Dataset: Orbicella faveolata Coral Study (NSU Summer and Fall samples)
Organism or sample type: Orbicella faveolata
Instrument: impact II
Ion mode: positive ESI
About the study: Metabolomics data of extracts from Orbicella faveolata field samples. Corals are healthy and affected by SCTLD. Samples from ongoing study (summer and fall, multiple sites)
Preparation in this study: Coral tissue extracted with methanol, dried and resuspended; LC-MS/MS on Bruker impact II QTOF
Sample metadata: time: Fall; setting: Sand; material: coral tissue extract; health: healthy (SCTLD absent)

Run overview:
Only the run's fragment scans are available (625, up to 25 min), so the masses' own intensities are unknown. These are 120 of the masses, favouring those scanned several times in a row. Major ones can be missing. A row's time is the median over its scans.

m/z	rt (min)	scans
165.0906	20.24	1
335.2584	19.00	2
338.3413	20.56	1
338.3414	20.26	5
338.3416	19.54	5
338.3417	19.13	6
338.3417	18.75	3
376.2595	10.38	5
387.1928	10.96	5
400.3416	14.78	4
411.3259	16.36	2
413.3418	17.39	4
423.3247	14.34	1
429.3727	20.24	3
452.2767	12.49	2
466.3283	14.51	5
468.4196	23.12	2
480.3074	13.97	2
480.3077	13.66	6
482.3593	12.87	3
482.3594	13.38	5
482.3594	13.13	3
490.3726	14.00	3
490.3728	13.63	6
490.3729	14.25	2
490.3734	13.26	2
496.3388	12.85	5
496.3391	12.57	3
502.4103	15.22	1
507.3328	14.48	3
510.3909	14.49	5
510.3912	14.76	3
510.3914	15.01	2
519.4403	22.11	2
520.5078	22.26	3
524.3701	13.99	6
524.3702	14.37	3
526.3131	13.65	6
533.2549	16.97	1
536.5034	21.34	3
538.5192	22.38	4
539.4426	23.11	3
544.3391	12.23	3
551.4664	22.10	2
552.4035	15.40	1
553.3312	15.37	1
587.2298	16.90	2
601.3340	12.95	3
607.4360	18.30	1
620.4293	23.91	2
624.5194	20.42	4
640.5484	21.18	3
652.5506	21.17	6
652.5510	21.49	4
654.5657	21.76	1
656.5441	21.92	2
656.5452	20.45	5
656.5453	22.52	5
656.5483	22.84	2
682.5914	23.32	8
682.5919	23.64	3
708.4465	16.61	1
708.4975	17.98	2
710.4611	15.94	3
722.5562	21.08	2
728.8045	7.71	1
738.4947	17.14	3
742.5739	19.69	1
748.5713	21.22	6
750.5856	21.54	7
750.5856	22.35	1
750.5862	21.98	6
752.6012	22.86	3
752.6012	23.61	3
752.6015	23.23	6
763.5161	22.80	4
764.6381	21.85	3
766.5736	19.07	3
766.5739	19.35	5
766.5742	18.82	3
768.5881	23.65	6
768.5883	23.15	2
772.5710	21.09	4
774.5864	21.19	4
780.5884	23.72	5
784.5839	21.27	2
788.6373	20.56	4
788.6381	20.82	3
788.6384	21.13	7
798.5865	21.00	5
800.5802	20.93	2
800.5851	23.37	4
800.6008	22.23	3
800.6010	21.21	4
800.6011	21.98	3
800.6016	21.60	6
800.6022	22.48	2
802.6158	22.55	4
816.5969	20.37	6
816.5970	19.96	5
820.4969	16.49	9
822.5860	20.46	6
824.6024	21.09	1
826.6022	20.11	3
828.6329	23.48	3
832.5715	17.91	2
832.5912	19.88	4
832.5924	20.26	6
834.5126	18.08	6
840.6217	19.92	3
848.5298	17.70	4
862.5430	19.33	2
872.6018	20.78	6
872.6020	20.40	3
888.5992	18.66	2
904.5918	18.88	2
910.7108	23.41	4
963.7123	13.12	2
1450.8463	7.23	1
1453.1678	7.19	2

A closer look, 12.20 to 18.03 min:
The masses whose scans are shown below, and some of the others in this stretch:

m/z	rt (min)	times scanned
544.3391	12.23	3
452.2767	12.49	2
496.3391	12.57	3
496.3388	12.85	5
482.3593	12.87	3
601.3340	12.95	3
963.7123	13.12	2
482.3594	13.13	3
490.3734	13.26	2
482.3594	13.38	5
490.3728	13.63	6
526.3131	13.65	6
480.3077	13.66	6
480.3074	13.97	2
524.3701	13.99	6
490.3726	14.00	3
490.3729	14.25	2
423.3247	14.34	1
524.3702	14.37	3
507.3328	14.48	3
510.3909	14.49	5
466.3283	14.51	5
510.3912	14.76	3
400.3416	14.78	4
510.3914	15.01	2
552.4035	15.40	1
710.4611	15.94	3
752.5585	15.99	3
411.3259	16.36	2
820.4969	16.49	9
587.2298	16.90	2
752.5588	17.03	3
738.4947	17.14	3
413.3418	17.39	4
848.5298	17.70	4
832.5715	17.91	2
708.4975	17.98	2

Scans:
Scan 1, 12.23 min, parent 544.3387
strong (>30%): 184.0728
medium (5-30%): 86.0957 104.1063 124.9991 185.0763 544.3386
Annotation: Lipid: LPC 20:4 (C28H50NO7P, [M+H]+).
Annotated peaks:
86.0957: C5H12N+
104.1063: C5H14NO+
124.9991: C2H6O4P+
544.3386: C28H51NO7P+ precursor

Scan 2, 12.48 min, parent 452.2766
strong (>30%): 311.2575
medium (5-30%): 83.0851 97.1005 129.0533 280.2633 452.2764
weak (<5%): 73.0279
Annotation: [M+H]+ of LPE 16:1, C21H42NO7P (rule-based lipid annotation).
Annotated peaks:
73.0279: C3H5O2+
83.0851: C6H11+
97.1005: C7H13+
280.2633: C18H34NO+
311.2575: C19H35O3+
452.2764: C21H43NO7P+ precursor

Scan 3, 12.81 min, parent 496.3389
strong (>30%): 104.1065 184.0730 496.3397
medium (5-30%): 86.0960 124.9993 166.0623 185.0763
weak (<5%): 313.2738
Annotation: [M+H]+ of LPC 16:0, C24H50NO7P (rule-based lipid annotation).
Annotated peaks:
86.0960: C5H12N+
104.1065: C5H14NO+
124.9993: C2H6O4P+
166.0623: C5H13NO3P+
313.2738: C19H37O3+
496.3397: C24H51NO7P+ precursor

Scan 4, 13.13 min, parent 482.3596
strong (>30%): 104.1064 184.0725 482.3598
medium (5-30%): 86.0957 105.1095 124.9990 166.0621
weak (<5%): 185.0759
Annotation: [M+H]+ of LPC O-16:0, C24H52NO6P; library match, given at the level the spectrum supports.
Annotated peaks:
86.0957: C5H12N+
104.1064: C5H14NO+
124.9990: C2H6O4P+
166.0621: C5H13NO3P+
482.3598: C24H53NO6P+ precursor

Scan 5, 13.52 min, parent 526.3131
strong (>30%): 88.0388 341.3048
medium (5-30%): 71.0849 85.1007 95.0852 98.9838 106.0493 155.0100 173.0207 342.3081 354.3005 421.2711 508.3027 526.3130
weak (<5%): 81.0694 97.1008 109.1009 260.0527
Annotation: C24H48NO9P, [M+H]+: LPS 18:0 or an isomer (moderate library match). The spectrum gives chain length, not branching or attachment site.
Annotated peaks:
95.0852: C7H11+
97.1008: C7H13+
98.9838: H4O4P+
106.0493: C3H8NO3+
109.1009: C8H13+
155.0100: C3H8O5P+
173.0207: C3H10O6P+
341.3048: C21H41O3+
354.3005: C21H40NO3+
421.2711: C21H42O6P+
526.3130: C24H49NO9P+ precursor

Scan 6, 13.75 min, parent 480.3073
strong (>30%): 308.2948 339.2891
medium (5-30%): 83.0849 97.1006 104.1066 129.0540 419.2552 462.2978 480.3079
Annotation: Fragments are those of a lysophosphatidylethanolamine. Mass fits LPE 18:1, C23H46NO7P, as [M+H]+. The chain is known only by its carbons and double bonds.
Annotated peaks:
83.0849: C6H11+
97.1006: C7H13+
129.0540: C6H9O3+
308.2948: C20H38NO+
339.2891: C21H39O3+
419.2552: C21H40O6P+
462.2978: C23H45NO6P+
480.3079: C23H47NO7P+ precursor

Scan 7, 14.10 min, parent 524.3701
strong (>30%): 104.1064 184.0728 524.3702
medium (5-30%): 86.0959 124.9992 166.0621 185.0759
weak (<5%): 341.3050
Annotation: Level 3: LPC 18:0 | C26H54NO7P | [M+H]+. The spectrum gives chain length, not branching or attachment site.
Annotated peaks:
86.0959: C5H12N+
104.1064: C5H14NO+
124.9992: C2H6O4P+
166.0621: C5H13NO3P+
341.3050: C21H41O3+
524.3702: C26H55NO7P+ precursor

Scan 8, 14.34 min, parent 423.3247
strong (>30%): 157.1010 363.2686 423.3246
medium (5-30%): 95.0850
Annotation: Ion formula C29H43O2+; adduct and structure open. (p = 0.92).
Annotated peaks:
95.0850: C7H11+
157.1010: C12H13+
363.2686: C26H35O+
423.3246: C29H43O2+ precursor

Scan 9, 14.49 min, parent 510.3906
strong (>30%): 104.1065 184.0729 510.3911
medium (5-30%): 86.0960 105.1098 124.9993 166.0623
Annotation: Lipid LPC O-18:0 (C26H56NO6P, [M+H]+), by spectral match.
Annotated peaks:
86.0960: C5H12N+
104.1065: C5H14NO+
124.9993: C2H6O4P+
166.0623: C5H13NO3P+
510.3911: C26H57NO6P+ precursor

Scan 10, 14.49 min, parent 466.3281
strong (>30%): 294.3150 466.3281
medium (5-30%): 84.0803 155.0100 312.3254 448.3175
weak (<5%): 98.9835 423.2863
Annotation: Likely formula C23H48NO6P ([M+H]+, ion C23H49NO6P+). (p = 0.96).
Annotated peaks:
84.0803: C5H10N+
98.9835: H4O4P+
155.0100: C3H8O5P+
294.3150: C20H40N+
312.3254: C20H42NO+
423.2863: C21H44O6P+
448.3175: C23H47NO5P+
466.3281: C23H49NO6P+ precursor

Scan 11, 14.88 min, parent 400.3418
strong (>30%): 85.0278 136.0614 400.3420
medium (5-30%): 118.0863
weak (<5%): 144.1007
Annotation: Ion formula C23H46NO4+; adduct and structure open. (p = 1.00).
Annotated peaks:
85.0278: C4H5O2+
118.0863: C5H12NO2+
136.0614: C4H10NO4+
400.3420: C23H46NO4+ precursor

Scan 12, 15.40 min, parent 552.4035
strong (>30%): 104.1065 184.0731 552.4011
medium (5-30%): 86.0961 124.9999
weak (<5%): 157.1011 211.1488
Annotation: LPC 20:0, C28H58NO7P, [M+H]+; lysophosphatidylcholine by its class-specific fragments. Branching and the place of the chain on the backbone are not determined.
Annotated peaks:
86.0961: C5H12N+
104.1065: C5H14NO+
124.9999: C2H6O4P+
157.1011: C12H13+
211.1488: C16H19+
552.4011: C28H59NO7P+ precursor

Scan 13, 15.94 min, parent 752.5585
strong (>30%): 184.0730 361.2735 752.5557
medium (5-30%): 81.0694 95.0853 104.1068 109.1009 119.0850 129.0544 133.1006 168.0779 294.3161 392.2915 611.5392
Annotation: Ion formula C43H79NO7P+; adduct and structure open. (p = 1.00). Likely class: Glycerophospholipids.
Annotated peaks:
81.0694: C6H9+
95.0853: C7H11+
104.1068: C5H14NO+
109.1009: C8H13+
119.0850: C9H11+
129.0544: C6H9O3+
133.1006: C10H13+
168.0779: C5H15NO3P+
294.3161: C20H40N+
361.2735: C23H37O3+
392.2915: C20H43NO4P+
611.5392: C41H71O3+
752.5557: C43H79NO7P+ precursor

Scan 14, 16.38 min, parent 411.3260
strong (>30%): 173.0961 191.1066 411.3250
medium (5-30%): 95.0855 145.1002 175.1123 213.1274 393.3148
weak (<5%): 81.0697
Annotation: Ion formula C28H43O2+; adduct and structure open. (p = 1.00).
Annotated peaks:
81.0697: C6H9+
95.0855: C7H11+
145.1002: C11H13+
173.0961: C12H13O+
175.1123: C12H15O+
191.1066: C12H15O2+
213.1274: C15H17O+
393.3148: C28H41O+
411.3250: C28H43O2+ precursor

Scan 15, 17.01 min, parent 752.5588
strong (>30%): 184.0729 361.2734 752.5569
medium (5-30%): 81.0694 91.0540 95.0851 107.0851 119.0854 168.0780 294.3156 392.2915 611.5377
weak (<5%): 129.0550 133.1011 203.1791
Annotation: Ion formula C43H79NO7P+; adduct and structure open. (p = 1.00).
Annotated peaks:
81.0694: C6H9+
91.0540: C7H7+
95.0851: C7H11+
107.0851: C8H11+
119.0854: C9H11+
129.0550: C6H9O3+
133.1011: C10H13+
168.0780: C5H15NO3P+
203.1791: C15H23+
294.3156: C20H40N+
361.2734: C23H37O3+
392.2915: C20H43NO4P+
611.5377: C41H71O3+
752.5569: C43H79NO7P+ precursor

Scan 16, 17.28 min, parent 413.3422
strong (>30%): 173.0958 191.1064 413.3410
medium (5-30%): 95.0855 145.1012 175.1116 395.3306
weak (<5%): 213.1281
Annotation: Likely formula C28H44O2 ([M+H]+, ion C28H45O2+). (p = 0.98). Likely class: Steroids and steroid derivatives.
Possible structures for C28H44O2 [M+H]+ (probability):
CC(C)C(C)CCC(C)C1CCC2C3=C(CCC21C)C1(C)CCC(O)CC1=CC3=O (in silico) (0.20)
none of these (0.80)
Annotated peaks:
95.0855: C7H11+
145.1012: C11H13+
173.0958: C12H13O+
175.1116: C12H15O+
191.1064: C12H15O2+
213.1281: C15H17O+
395.3306: C28H43O+
413.3410: C28H45O2+ precursor

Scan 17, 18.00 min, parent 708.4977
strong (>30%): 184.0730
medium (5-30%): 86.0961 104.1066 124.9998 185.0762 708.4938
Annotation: Level 3: PC O-32:6 | C40H70NO7P | [M+H]+.
Annotated peaks:
86.0961: C5H12N+
104.1066: C5H14NO+
124.9998: C2H6O4P+
708.4938: C40H71NO7P+ precursor

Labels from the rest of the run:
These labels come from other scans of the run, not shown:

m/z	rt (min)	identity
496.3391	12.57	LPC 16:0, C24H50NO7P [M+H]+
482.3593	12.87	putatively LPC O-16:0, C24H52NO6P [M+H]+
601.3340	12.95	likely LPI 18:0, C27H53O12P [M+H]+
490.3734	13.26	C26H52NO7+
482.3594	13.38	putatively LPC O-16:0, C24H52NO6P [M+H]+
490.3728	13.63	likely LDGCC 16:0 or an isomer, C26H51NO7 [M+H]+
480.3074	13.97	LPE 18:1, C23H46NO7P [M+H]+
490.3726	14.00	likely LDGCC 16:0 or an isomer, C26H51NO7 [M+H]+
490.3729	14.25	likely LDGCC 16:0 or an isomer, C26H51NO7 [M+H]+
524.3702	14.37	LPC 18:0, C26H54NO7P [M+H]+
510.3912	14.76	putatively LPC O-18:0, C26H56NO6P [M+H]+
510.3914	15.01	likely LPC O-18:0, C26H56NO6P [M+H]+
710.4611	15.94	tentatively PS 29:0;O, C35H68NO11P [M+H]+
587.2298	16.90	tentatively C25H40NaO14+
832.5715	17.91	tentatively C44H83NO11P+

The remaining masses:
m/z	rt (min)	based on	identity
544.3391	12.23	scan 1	LPC 20:4, C28H50NO7P [M+H]+
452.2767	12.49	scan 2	LPE 16:1, C21H42NO7P [M+H]+
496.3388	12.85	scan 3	LPC 16:0, C24H50NO7P [M+H]+
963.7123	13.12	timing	probably [2M+H]+ of the molecule that gives 482.3594 (putatively LPC O-16:0)
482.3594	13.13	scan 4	putatively LPC O-16:0, C24H52NO6P [M+H]+
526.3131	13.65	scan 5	tentatively LPS 18:0 or an isomer, C24H48NO9P [M+H]+
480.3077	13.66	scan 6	LPE 18:1, C23H46NO7P [M+H]+
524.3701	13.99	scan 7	LPC 18:0, C26H54NO7P [M+H]+
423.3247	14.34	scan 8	C29H43O2+
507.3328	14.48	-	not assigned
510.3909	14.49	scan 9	putatively LPC O-18:0, C26H56NO6P [M+H]+
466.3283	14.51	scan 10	probably C23H48NO6P [M+H]+
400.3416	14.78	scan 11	C23H46NO4+
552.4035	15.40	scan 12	LPC 20:0, C28H58NO7P [M+H]+
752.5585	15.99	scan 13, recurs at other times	C43H79NO7P+ (perhaps background, or a peak's tail)
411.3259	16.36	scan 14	C28H43O2+
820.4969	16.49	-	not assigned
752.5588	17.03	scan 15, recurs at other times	C43H79NO7P+ (perhaps background, or a peak's tail)
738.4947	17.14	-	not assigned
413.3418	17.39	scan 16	probably C28H44O2 [M+H]+
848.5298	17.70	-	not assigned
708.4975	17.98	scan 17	PC O-32:6, C40H70NO7P [M+H]+

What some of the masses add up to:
- At 13.13 min, 2 masses probably come from one molecule, putatively LPC O-16:0 (C24H52NO6P): 482.3594 [M+H]+ and 963.7123 [2M+H]+.